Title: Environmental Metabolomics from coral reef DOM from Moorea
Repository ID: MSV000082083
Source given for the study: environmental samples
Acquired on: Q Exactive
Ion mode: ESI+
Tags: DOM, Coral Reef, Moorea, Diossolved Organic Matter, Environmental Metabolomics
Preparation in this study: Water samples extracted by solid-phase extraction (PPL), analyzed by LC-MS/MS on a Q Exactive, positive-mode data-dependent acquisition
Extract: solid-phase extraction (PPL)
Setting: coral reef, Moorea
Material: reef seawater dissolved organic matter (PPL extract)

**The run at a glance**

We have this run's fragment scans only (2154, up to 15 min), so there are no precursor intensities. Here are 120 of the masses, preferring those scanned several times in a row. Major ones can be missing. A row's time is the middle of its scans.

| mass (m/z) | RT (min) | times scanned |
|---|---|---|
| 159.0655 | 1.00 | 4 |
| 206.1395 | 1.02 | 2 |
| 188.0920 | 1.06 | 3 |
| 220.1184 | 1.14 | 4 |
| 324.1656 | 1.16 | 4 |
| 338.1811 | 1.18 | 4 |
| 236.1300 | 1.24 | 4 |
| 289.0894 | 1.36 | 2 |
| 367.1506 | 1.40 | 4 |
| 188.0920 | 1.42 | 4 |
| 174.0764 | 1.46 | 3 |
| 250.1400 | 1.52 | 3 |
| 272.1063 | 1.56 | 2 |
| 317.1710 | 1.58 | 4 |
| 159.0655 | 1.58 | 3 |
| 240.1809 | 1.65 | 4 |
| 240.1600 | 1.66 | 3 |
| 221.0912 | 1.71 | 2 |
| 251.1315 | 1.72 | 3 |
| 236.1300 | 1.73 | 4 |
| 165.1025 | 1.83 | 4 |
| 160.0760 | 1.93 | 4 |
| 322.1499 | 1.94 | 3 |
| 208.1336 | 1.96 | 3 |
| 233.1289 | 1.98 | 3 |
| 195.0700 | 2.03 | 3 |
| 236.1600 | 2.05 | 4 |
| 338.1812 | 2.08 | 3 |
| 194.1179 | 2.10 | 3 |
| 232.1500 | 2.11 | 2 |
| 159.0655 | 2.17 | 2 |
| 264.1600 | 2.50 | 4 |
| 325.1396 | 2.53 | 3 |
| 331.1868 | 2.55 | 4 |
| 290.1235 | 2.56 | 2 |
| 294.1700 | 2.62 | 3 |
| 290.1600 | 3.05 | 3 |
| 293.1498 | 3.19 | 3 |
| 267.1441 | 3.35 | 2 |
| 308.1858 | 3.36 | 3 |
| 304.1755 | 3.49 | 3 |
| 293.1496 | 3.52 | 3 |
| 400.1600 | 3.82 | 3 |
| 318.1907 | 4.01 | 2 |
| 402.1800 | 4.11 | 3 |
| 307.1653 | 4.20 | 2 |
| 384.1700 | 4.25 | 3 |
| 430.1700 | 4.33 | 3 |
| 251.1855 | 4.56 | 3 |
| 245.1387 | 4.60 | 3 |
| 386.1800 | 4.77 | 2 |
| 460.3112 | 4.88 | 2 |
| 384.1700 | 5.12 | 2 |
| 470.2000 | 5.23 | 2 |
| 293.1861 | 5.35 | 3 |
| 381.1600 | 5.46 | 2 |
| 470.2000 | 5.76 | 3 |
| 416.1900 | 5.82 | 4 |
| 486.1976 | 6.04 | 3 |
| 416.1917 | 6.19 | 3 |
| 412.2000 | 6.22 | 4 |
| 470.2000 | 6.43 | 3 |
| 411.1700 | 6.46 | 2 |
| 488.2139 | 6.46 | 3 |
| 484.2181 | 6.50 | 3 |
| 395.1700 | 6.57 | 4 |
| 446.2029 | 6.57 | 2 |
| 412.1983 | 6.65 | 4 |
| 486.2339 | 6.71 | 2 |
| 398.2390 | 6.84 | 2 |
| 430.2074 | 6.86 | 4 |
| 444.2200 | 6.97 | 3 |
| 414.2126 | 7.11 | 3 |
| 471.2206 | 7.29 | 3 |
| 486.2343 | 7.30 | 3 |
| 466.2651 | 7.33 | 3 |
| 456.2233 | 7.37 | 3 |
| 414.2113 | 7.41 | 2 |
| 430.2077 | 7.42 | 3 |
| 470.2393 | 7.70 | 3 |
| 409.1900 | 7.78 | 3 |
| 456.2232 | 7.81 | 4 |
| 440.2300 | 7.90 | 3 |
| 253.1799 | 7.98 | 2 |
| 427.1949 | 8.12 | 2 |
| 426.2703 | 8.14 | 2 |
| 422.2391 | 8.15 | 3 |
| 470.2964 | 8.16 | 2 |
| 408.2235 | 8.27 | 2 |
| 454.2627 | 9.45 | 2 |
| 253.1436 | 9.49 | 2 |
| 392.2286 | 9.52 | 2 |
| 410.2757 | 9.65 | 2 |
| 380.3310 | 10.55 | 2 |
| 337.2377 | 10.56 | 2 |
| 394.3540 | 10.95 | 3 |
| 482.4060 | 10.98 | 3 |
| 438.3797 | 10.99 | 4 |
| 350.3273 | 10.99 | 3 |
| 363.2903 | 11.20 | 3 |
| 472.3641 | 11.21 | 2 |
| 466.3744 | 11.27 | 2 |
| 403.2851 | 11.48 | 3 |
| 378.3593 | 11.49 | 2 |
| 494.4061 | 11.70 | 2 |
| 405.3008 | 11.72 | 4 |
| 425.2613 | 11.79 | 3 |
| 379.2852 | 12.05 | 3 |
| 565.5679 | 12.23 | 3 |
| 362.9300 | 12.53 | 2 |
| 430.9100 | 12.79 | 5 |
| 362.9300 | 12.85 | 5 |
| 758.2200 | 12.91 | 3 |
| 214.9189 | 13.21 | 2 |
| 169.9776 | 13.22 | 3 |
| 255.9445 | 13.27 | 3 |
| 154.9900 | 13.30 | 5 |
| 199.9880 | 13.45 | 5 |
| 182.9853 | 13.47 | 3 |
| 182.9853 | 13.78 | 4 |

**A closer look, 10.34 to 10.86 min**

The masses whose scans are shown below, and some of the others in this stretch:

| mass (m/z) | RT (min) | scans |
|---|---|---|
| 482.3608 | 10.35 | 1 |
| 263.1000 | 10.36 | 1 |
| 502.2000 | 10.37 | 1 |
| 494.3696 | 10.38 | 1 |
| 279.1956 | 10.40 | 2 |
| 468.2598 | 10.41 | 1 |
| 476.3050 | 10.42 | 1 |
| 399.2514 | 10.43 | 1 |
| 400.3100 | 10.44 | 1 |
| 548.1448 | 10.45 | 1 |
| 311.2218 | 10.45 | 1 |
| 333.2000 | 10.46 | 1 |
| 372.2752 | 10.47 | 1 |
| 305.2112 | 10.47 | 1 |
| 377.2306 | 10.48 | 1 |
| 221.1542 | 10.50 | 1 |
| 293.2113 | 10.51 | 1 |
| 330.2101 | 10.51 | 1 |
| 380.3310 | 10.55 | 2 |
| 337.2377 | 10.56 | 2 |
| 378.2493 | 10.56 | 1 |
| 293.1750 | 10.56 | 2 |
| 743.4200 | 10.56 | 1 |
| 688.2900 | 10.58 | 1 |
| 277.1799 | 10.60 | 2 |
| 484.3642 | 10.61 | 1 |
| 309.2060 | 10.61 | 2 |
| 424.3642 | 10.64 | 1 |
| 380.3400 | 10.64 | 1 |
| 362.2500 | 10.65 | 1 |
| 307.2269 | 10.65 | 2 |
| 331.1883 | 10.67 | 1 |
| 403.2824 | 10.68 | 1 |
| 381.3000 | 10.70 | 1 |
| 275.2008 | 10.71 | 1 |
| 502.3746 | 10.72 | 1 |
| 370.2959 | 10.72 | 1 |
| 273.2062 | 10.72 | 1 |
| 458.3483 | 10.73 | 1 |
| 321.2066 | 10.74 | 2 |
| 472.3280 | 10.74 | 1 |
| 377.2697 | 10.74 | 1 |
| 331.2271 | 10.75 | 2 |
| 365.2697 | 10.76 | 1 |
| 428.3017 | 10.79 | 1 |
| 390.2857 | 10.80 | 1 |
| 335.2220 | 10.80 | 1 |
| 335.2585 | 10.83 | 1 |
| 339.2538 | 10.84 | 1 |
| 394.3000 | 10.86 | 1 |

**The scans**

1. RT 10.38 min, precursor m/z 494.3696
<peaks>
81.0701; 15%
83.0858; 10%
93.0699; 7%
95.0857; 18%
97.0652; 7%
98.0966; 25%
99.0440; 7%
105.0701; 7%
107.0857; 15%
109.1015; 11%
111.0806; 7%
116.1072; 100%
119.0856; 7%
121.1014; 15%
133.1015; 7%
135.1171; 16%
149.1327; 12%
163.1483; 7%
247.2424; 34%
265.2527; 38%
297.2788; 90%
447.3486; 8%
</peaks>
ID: Formula candidates: C25H52NO8+, score 0.79. Assuming C25H52NO8+: assigned product ions: 297.2788 C19H37O2+, 265.2527 C18H33O+, 247.2424 C18H31+, 163.1483 C12H19+, 149.1327 C11H17+, 135.1171 C10H15+, 133.1015 C10H13+, 121.1014 C9H13+, 119.0856 C9H11+, 111.0806 C7H11O+, 109.1015 C8H13+, 107.0857 C8H11+, 105.0701 C8H9+, 99.0440 C5H7O2+, 97.0652 C6H9O+, 95.0857 C7H11+, 93.0699 C7H9+, 83.0858 C6H11+, 81.0701 C6H9+.

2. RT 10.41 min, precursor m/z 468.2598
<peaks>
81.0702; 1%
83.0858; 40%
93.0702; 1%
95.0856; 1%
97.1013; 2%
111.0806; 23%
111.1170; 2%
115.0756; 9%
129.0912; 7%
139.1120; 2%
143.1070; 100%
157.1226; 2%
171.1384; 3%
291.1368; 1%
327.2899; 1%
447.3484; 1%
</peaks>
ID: C24H38NO8+ fits the precursor's mass; [M+NH4]+ of C24H34O8. Structure not assigned.
Peak assignments: 83.0858 C6H11+ | 111.0806 C7H11O+ | 115.0756 C6H11O2+ | 129.0912 C7H13O2+ | 143.1070 C8H15O2+

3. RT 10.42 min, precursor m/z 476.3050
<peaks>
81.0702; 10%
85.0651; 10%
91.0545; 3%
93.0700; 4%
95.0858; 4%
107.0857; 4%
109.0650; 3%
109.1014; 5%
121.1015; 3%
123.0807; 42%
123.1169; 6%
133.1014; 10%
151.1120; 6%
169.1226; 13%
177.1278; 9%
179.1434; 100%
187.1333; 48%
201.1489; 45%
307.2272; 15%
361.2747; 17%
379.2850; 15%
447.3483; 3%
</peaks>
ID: Formula candidates: C24H46NO6S+, score 0.88. Assuming C24H46NO6S+: assigned product ions: 379.2850 C23H39O4+, 361.2747 C23H37O3+, 307.2272 C19H31O3+, 201.1489 C11H21O3+, 187.1333 C10H19O3+, 179.1434 C12H19O+, 177.1278 C12H17O+, 169.1226 C10H17O2+, 151.1120 C10H15O+, 133.1014 C10H13+, 123.1169 C9H15+, 123.0807 C8H11O+, 109.1014 C8H13+, 85.0651 C5H9O+, 81.0702 C6H9+.

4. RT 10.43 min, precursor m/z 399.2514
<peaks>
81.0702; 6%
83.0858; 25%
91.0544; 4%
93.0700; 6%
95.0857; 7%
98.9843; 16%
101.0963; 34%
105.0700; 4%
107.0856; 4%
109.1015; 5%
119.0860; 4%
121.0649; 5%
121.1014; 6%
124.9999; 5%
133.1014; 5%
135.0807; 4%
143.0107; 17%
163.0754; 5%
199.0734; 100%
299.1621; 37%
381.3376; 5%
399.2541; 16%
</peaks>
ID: C18H39O7P, [M+H]+: Tri(butoxyethyl)phosphate or an isomer (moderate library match). CCCCOCCOP(=O)(OCCOCCCC)OCCOCCCC.
Peak assignments: 83.0858 C6H11+ | 98.9843 H4O4P+ | 101.0963 C6H13O+ | 124.9999 C2H6O4P+ | 143.0107 C2H8O5P+ | 199.0734 C6H16O5P+ | 299.1621 C12H28O6P+ | 399.2541 precursor

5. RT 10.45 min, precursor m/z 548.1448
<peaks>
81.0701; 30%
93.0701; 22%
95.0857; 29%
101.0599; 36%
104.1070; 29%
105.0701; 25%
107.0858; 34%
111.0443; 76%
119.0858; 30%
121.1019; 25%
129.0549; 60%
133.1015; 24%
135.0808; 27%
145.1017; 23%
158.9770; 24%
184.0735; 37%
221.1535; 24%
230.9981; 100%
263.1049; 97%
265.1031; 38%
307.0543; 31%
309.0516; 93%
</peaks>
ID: Low-mass fragments fit 145.1017 C11H13+, 135.0808 C9H11O+, 133.1015 C10H13+, 129.0549 C6H9O3+, 119.0858 C9H11+, 111.0443 C6H7O2+, 107.0858 C8H11+, 105.0701 C8H9+, 104.1070 C5H14NO+, 101.0599 C5H9O2+, 95.0857 C7H11+, 93.0701 C7H9+, 81.0701 C6H9+.

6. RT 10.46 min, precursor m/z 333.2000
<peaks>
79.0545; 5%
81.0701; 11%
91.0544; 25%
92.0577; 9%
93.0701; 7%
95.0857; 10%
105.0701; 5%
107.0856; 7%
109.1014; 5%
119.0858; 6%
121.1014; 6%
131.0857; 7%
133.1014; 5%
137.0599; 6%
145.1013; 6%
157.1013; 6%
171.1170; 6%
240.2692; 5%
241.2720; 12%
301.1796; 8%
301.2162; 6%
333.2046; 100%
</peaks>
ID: Low-mass fragments fit 171.1170 C13H15+, 157.1013 C12H13+, 145.1013 C11H13+, 133.1014 C10H13+, 131.0857 C10H11+, 121.1014 C9H13+, 119.0858 C9H11+, 109.1014 C8H13+, 107.0856 C8H11+, 105.0701 C8H9+, 95.0857 C7H11+, 93.0701 C7H9+, 91.0544 C7H7+, 81.0701 C6H9+, 79.0545 C6H7+.

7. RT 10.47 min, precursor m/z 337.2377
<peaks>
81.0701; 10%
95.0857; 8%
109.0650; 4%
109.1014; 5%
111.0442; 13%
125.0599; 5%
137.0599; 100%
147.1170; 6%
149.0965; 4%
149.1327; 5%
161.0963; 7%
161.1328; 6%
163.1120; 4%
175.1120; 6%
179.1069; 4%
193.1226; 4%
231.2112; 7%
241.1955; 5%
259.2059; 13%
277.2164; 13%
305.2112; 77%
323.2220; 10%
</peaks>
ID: Composition C20H33O4+; not identified further.
Peak assignments: 81.0701 C6H9+ | 95.0857 C7H11+ | 109.0650 C7H9O+ | 109.1014 C8H13+ | 111.0442 C6H7O2+ | 125.0599 C7H9O2+ | 137.0599 C8H9O2+ | 147.1170 C11H15+ | 149.0965 C10H13O+ | 149.1327 C11H17+ | 161.0963 C11H13O+ | 161.1328 C12H17+ | 175.1120 C12H15O+ | 179.1069 C11H15O2+ | 231.2112 C17H27+ | 241.1955 C18H25+ | 259.2059 C18H27O+ (C2H6O3 lost) | 277.2164 C18H29O2+ (C2H4O2 lost) | 305.2112 C19H29O3+ (CH4O lost) | 323.2220 C19H31O4+ (CH2 lost)

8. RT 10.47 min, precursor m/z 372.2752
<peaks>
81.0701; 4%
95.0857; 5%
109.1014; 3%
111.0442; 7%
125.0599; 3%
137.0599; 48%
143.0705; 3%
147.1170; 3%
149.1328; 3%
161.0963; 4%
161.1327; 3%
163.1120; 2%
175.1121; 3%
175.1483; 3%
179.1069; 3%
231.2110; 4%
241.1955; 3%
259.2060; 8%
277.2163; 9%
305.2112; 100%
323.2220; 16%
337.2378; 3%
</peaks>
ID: Composition C20H38NO5+; not identified further.
Peak assignments: 81.0701 C6H9+ | 95.0857 C7H11+ | 111.0442 C6H7O2+ | 137.0599 C8H9O2+ | 231.2110 C17H27+ | 259.2060 C18H27O+ | 277.2163 C18H29O2+ | 305.2112 C19H29O3+ | 323.2220 C19H31O4+

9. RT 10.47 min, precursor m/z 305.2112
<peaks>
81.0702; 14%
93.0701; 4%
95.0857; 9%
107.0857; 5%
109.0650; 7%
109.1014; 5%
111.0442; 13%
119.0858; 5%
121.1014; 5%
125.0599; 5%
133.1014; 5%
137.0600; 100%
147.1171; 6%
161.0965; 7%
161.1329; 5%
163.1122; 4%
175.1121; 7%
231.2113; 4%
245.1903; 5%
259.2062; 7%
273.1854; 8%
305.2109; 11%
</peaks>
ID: Composition C19H29O3+; not identified further.
Peak assignments: 81.0702 C6H9+ | 93.0701 C7H9+ | 95.0857 C7H11+ | 107.0857 C8H11+ | 109.0650 C7H9O+ | 109.1014 C8H13+ | 111.0442 C6H7O2+ | 119.0858 C9H11+ | 121.1014 C9H13+ | 125.0599 C7H9O2+ | 133.1014 C10H13+ | 137.0600 C8H9O2+ | 147.1171 C11H15+ | 161.0965 C11H13O+ | 161.1329 C12H17+ | 163.1122 C11H15O+ | 175.1121 C12H15O+ | 245.1903 C17H25O+ (C2H4O2 lost) | 259.2062 C18H27O+ (CH2O2 lost) | 273.1854 C18H25O2+ (CH4O lost) | 305.2109 precursor

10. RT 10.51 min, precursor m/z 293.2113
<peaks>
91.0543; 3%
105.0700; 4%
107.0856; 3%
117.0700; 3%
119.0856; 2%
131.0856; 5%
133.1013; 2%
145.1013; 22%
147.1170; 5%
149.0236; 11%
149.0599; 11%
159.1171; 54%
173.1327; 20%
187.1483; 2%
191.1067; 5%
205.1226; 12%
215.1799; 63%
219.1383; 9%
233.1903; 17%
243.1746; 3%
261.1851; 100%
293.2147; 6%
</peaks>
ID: Composition C18H29O3+; not identified further.
Peak assignments: 105.0700 C8H9+ | 131.0856 C10H11+ | 145.1013 C11H13+ | 147.1170 C11H15+ | 149.0599 C9H9O2+ | 159.1171 C12H15+ | 173.1327 C13H17+ | 191.1067 C12H15O2+ | 205.1226 C13H17O2+ (C5H12O lost) | 215.1799 C16H23+ (C2H6O3 lost) | 219.1383 C14H19O2+ (C4H10O lost) | 233.1903 C16H25O+ (C2H4O2 lost) | 261.1851 C17H25O2+ (CH4O lost) | 293.2147 precursor

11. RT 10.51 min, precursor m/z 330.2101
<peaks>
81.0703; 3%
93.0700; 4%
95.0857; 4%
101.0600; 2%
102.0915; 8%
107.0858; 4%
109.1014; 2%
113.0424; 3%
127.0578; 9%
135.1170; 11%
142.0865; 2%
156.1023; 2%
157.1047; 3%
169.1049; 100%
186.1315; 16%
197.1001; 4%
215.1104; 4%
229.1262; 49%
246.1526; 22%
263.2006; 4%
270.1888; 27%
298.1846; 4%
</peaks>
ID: Ion C17H32NO3S+, likely [M+H]+ of C17H31NO3S; structure open. Class: Carboxylic acids and derivatives.
Peak assignments: 102.0915 C5H12NO+ | 127.0578 C7H11S+ | 135.1170 C10H15+ | 169.1049 C10H17S+ | 186.1315 C10H20NS+ | 215.1104 C11H19O2S+ | 229.1262 C12H21O2S+ | 246.1526 C12H24NO2S+ (C5H8O lost) | 263.2006 C17H27O2+ | 270.1888 C15H28NOS+ (C2H4O2 lost)

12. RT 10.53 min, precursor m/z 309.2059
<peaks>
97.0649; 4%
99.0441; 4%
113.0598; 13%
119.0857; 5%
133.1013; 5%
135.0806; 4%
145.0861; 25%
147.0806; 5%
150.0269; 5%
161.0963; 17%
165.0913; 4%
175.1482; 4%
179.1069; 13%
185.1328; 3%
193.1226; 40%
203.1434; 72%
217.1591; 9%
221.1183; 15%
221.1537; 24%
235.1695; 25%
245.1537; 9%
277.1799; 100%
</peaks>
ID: Composition C18H29O4+; not identified further.
Peak assignments: 113.0598 C6H9O2+ | 119.0857 C9H11+ | 133.1013 C10H13+ | 135.0806 C9H11O+ | 145.0861 C7H13O3+ | 147.0806 C10H11O+ | 161.0963 C11H13O+ | 165.0913 C10H13O2+ | 179.1069 C11H15O2+ | 193.1226 C12H17O2+ | 203.1434 C14H19O+ | 217.1591 C15H21O+ (C3H8O3 lost) | 221.1183 C13H17O3+ (C5H12O lost) | 221.1537 C14H21O2+ (C4H8O2 lost) | 235.1695 C15H23O2+ (C3H6O2 lost) | 245.1537 C16H21O2+ | 277.1799 C17H25O3+ (CH4O lost)

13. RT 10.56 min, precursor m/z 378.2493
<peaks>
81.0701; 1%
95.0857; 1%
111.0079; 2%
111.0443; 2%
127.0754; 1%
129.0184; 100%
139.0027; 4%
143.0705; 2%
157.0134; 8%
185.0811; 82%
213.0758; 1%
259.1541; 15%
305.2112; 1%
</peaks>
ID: C18H32O7, seen as [M+NH4]+. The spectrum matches Tributyl citrate, CCCCOC(=O)CC(O)(CC(=O)OCCCC)C(=O)OCCCC (MSI level 2). Regioisomers cannot be ruled out by MS2.
Peak assignments: 111.0079 C5H3O3+ | 129.0184 C5H5O4+ | 157.0134 C6H5O5+ | 185.0811 C9H13O4+ | 259.1541 C13H23O5+

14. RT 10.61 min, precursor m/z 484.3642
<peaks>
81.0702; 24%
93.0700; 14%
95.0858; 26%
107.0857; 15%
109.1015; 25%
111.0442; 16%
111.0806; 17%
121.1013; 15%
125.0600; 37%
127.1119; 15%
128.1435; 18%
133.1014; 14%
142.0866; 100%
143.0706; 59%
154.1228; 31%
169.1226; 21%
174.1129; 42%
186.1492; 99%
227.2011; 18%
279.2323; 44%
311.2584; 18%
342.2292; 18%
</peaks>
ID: Composition C27H50NO6+; not identified further.
Peak assignments: 81.0702 C6H9+ | 93.0700 C7H9+ | 95.0858 C7H11+ | 107.0857 C8H11+ | 109.1015 C8H13+ | 111.0442 C6H7O2+ | 111.0806 C7H11O+ | 121.1013 C9H13+ | 125.0600 C7H9O2+ | 127.1119 C8H15O+ | 128.1435 C8H18N+ | 133.1014 C10H13+ | 142.0866 C7H12NO2+ | 143.0706 C7H11O3+ | 154.1228 C9H16NO+ | 169.1226 C10H17O2+ | 174.1129 C8H16NO3+ | 186.1492 C10H20NO2+ | 227.2011 C14H27O2+ | 279.2323 C18H31O2+ | 311.2584 C19H35O3+

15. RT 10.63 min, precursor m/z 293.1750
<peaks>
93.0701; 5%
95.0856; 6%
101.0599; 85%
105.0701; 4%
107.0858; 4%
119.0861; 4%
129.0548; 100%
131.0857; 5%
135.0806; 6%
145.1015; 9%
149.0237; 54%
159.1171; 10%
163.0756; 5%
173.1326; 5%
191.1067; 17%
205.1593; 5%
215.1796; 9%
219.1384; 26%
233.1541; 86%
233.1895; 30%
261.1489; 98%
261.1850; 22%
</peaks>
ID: Ion C17H25O4+, likely [M+H]+ of C17H24O4; structure open.
Ranked candidates for C17H24O4 [M+H]+: COC(=O)CCCC(=O)c1cc(C(C)C)c(OC)cc1C, p=0.11 | methyl 5-(4-ethoxy-2,3,6-trimethylphenyl)-5-oxopentanoate, CCOc1cc(C)c(C(=O)CCCC(=O)OC)c(C)c1C, p=0.06 | other, p=0.83
Peak assignments: 93.0701 C7H9+ | 95.0856 C7H11+ | 101.0599 C5H9O2+ | 105.0701 C8H9+ | 107.0858 C8H11+ | 119.0861 C9H11+ | 129.0548 C6H9O3+ | 131.0857 C10H11+ | 135.0806 C9H11O+ | 145.1015 C11H13+ | 149.0237 C8H5O3+ | 159.1171 C12H15+ | 163.0756 C10H11O2+ | 173.1326 C13H17+ | 191.1067 C12H15O2+ | 205.1593 C14H21O+ (C3H4O3 lost) | 215.1796 C16H23+ (CH2O4 lost) | 219.1384 C14H19O2+ (C3H6O2 lost) | 233.1541 C15H21O2+ (C2H4O2 lost) | 261.1489 C16H21O3+ (CH4O lost)

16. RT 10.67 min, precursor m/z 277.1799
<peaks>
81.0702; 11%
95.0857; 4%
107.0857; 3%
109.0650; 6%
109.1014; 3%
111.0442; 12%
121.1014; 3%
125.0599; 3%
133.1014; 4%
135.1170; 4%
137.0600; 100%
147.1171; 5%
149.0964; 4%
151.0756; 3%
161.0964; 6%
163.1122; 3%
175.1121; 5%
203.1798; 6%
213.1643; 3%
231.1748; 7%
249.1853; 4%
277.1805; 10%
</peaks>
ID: Composition C17H25O3+; not identified further.
Peak assignments: 81.0702 C6H9+ | 109.0650 C7H9O+ | 111.0442 C6H7O2+ | 135.1170 C10H15+ | 137.0600 C8H9O2+ | 147.1171 C11H15+ | 161.0964 C11H13O+ | 175.1121 C12H15O+ | 203.1798 C15H23+ (C2H2O3 lost) | 231.1748 C16H23O+ (CH2O2 lost) | 277.1805 precursor

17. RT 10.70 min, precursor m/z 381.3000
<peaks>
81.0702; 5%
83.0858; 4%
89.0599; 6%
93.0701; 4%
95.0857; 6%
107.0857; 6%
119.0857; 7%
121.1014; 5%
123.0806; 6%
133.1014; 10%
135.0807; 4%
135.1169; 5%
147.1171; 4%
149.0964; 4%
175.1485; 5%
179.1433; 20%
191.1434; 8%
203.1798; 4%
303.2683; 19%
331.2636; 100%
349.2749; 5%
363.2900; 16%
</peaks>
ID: Composition C23H41O4+; not identified further.
Peak assignments: 81.0702 C6H9+ | 93.0701 C7H9+ | 95.0857 C7H11+ | 107.0857 C8H11+ | 119.0857 C9H11+ | 121.1014 C9H13+ | 123.0806 C8H11O+ | 133.1014 C10H13+ | 135.0807 C9H11O+ | 135.1169 C10H15+ | 147.1171 C11H15+ | 175.1485 C13H19+ | 179.1433 C12H19O+ | 191.1434 C13H19O+ | 303.2683 C21H35O+ (C2H6O3 lost) | 331.2636 C22H35O2+ | 349.2749 C22H37O3+ (CH4O lost) | 363.2900 C23H39O3+ (H2O lost)

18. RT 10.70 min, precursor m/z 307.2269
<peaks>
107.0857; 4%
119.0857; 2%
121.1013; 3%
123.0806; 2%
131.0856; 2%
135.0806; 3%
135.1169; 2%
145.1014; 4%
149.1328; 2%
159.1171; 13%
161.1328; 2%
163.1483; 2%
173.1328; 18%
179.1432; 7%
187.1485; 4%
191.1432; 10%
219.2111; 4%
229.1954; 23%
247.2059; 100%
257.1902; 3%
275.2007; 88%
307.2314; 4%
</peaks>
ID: Ion C19H31O3+, likely [M+H]+ of C19H30O3; structure open.
Peak assignments: 159.1171 C12H15+ | 173.1328 C13H17+ | 179.1432 C12H19O+ | 191.1432 C13H19O+ | 219.2111 C16H27+ (C3H4O3 lost) | 229.1954 C17H25+ (C2H6O3 lost) | 247.2059 C17H27O+ (C2H4O2 lost) | 275.2007 C18H27O2+ (CH4O lost)

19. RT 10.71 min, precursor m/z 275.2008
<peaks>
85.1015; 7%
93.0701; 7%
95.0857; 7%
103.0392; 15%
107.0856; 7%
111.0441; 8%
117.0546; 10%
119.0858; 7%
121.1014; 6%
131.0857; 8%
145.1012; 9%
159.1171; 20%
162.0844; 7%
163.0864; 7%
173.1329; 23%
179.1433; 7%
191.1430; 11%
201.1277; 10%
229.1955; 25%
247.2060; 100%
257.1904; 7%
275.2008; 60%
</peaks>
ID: Composition C18H27O2+; not identified further.
Peak assignments: 85.1015 C6H13+ | 93.0701 C7H9+ | 95.0857 C7H11+ | 107.0856 C8H11+ | 111.0441 C6H7O2+ | 119.0858 C9H11+ | 121.1014 C9H13+ | 131.0857 C10H11+ | 145.1012 C11H13+ | 159.1171 C12H15+ | 173.1329 C13H17+ | 179.1433 C12H19O+ (C6H8O lost) | 191.1430 C13H19O+ (C5H8O lost) | 201.1277 C14H17O+ (C4H10O lost) | 229.1955 C17H25+ (CH2O2 lost) | 247.2060 C17H27O+ (CO lost) | 257.1904 C18H25O+ (H2O lost) | 275.2008 precursor

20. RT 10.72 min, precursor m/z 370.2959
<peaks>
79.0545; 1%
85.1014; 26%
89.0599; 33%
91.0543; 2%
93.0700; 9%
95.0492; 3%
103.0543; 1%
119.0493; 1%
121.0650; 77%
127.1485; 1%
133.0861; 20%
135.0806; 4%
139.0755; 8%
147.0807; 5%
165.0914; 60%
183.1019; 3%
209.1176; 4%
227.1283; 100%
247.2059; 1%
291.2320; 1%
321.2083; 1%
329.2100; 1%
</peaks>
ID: Ion C21H40NO4+, likely [M+NH4]+ of C21H36O4; structure open. Class: Phenol ethers.
Ranked candidates for C21H36O4 [M+NH4]+: CCCCCCC(C)(C)c1ccc(OCCOCCOCCO)cc1, p=0.29 | other, p=0.71
Peak assignments: 85.1014 C6H13+ | 93.0700 C7H9+ | 121.0650 C8H9O+ | 135.0806 C9H11O+ | 139.0755 C8H11O2+ | 147.0807 C10H11O+ | 165.0914 C10H13O2+ | 227.1283 C12H19O4+

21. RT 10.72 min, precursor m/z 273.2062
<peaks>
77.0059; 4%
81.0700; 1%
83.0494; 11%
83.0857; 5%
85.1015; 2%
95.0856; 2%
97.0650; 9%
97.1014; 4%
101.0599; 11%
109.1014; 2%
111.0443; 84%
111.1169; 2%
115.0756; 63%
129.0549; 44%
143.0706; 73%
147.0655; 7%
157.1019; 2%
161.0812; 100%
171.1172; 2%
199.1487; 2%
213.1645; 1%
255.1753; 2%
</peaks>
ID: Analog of dibutyladipate (CCCCOC(=O)CCCCC(=O)OCCCC); mass difference +14.0157, +CH2. So [M+H]+ of C15H28O4. Most simply one more CH2 (methylated form or homolog), position undetermined. Treat the relationship as a lead only.
Peak assignments: 83.0494 C5H7O+ | 97.0650 C6H9O+ | 101.0599 C5H9O2+ | 111.0443 C6H7O2+ | 115.0756 C6H11O2+ | 129.0549 C6H9O3+ | 143.0706 C7H11O3+ | 147.0655 C6H11O4+ | 161.0812 C7H13O4+

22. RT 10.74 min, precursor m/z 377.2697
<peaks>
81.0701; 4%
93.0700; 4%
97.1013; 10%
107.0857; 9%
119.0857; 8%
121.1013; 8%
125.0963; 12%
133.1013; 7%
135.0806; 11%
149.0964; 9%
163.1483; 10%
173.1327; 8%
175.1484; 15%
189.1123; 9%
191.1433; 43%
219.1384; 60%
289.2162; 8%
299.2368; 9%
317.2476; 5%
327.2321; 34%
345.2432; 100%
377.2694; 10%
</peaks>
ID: Composition C23H37O4+; not identified further.
Peak assignments: 81.0701 C6H9+ | 93.0700 C7H9+ | 97.1013 C7H13+ | 107.0857 C8H11+ | 119.0857 C9H11+ | 121.1013 C9H13+ | 125.0963 C8H13O+ | 133.1013 C10H13+ | 135.0806 C9H11O+ | 149.0964 C10H13O+ | 163.1483 C12H19+ | 173.1327 C13H17+ | 175.1484 C13H19+ | 189.1123 C9H17O4+ | 191.1433 C13H19O+ | 219.1384 C14H19O2+ | 289.2162 C19H29O2+ (C4H8O2 lost) | 299.2368 C21H31O+ (C2H6O3 lost) | 317.2476 C21H33O2+ (C2H4O2 lost) | 327.2321 C22H31O2+ | 345.2432 C22H33O3+ (CH4O lost) | 377.2694 precursor

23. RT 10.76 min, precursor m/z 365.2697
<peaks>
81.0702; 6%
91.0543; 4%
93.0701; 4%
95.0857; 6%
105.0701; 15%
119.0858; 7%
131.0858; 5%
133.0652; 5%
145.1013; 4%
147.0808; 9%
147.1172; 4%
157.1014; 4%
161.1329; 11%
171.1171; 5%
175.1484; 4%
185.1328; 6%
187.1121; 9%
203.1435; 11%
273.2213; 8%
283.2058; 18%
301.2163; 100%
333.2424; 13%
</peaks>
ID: Ion C22H37O4+, likely [M+H]+ of C22H36O4; structure open.
Peak assignments: 81.0702 C6H9+ | 91.0543 C7H7+ | 93.0701 C7H9+ | 95.0857 C7H11+ | 105.0701 C8H9+ | 119.0858 C9H11+ | 131.0858 C10H11+ | 133.0652 C9H9O+ | 145.1013 C11H13+ | 147.0808 C10H11O+ | 147.1172 C11H15+ | 157.1014 C12H13+ | 161.1329 C12H17+ | 171.1171 C13H15+ | 175.1484 C13H19+ | 185.1328 C14H17+ | 187.1121 C13H15O+ | 203.1435 C14H19O+ | 273.2213 C19H29O+ (C3H8O3 lost) | 283.2058 C20H27O+ | 301.2163 C20H29O2+ | 333.2424 C21H33O3+ (CH4O lost)

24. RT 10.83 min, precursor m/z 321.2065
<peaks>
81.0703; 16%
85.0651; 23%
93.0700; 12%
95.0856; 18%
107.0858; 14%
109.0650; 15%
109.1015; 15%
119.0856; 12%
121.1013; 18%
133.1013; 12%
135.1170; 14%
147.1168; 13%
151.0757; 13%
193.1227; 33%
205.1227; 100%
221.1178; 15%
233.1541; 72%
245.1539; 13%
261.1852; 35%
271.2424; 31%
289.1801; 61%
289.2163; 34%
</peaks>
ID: Composition C19H29O4+; not identified further.
Peak assignments: 81.0703 C6H9+ | 85.0651 C5H9O+ | 93.0700 C7H9+ | 95.0856 C7H11+ | 107.0858 C8H11+ | 109.0650 C7H9O+ | 109.1015 C8H13+ | 119.0856 C9H11+ | 121.1013 C9H13+ | 133.1013 C10H13+ | 135.1170 C10H15+ | 147.1168 C11H15+ | 151.0757 C9H11O2+ | 193.1227 C12H17O2+ | 205.1227 C13H17O2+ | 221.1178 C13H17O3+ | 233.1541 C15H21O2+ (C4H8O2 lost) | 245.1539 C16H21O2+ (C3H8O2 lost) | 261.1852 C17H25O2+ (C2H4O2 lost) | 289.1801 C18H25O3+ (CH4O lost)

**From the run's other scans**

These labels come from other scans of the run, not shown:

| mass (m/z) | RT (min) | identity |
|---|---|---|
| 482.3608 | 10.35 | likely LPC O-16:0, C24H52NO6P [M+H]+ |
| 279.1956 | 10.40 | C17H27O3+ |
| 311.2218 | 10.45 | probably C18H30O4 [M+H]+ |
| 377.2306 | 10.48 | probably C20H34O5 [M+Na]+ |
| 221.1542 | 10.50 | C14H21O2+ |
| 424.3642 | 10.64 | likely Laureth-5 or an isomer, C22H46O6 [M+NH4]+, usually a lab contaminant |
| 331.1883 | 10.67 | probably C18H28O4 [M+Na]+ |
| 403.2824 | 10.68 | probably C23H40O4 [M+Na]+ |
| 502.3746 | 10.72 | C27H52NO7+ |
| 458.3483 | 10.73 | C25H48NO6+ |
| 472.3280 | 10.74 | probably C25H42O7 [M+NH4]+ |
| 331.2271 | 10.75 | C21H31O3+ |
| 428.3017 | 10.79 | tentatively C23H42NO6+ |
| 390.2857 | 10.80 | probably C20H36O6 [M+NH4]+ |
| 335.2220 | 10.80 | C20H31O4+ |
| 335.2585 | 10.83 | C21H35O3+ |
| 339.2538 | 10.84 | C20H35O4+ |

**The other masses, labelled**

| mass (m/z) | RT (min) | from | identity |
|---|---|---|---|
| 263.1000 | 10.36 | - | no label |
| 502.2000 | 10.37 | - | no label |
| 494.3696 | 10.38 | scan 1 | no label |
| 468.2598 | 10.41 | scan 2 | probably C24H34O8 [M+NH4]+ |
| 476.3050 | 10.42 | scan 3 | no label |
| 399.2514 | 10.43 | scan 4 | tentatively Tri(butoxyethyl)phosphate or an isomer, C18H39O7P [M+H]+, usually a lab contaminant |
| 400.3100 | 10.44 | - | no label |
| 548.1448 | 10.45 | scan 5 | no label |
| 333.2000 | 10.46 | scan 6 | no label |
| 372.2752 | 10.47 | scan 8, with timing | probably [M+NH4]+ of the molecule that gives 377.2306 (C20H34O5) |
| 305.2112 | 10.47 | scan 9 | C19H29O3+ |
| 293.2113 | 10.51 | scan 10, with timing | probably [M+H-H2O]+ of the molecule that gives 311.2218 (C18H30O4) |
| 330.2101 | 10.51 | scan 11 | probably C17H31NO3S [M+H]+ |
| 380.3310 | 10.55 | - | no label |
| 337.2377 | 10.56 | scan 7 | C20H33O4+ |
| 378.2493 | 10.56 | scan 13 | putatively Tributyl citrate, C18H32O7 [M+NH4]+, usually a lab contaminant |
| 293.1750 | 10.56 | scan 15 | probably C17H24O4 [M+H]+ |
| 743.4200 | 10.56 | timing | probably [2M+Na]+ of the molecule that gives 378.2493 (putatively Tributyl citrate), usually a lab contaminant |
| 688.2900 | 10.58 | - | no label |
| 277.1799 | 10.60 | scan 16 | C17H25O3+ |
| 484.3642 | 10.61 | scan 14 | C27H50NO6+ |
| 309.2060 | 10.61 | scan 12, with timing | probably [M+H]+ of the molecule that gives 331.1883 (C18H28O4) |
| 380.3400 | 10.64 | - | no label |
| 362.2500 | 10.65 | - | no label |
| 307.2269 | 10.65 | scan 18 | probably C19H30O3 [M+H]+ |
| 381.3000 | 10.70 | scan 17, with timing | probably [M+H]+ of the molecule that gives 403.2824 (C23H40O4) |
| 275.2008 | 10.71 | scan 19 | C18H27O2+ |
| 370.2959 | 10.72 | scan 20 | probably C21H36O4 [M+NH4]+ |
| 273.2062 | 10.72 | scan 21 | probably C15H28O4 [M+H]+ |
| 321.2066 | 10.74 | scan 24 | C19H29O4+ |
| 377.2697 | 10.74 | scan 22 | C23H37O4+ |
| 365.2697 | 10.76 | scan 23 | probably C22H36O4 [M+H]+ |
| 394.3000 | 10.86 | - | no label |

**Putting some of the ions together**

- At 10.45 min, 2 masses probably come from one molecule, C18H30O4: 311.2218 [M+H]+ and 293.2113 [M+H-H2O]+.
- At 10.48 min, 2 masses probably come from one molecule, C20H34O5: 377.2306 [M+Na]+ and 372.2752 [M+NH4]+.
- At 10.56 min, 2 masses probably come from one molecule, putatively Tributyl citrate (C18H32O7), usually a lab contaminant: 378.2493 [M+NH4]+ and 743.4200 [2M+Na]+.
- At 10.67 min, 2 masses probably come from one molecule, C18H28O4: 331.1883 [M+Na]+ and 309.2060 [M+H]+.
- At 10.68 min, 2 masses probably come from one molecule, C23H40O4: 403.2824 [M+Na]+ and 381.3000 [M+H]+.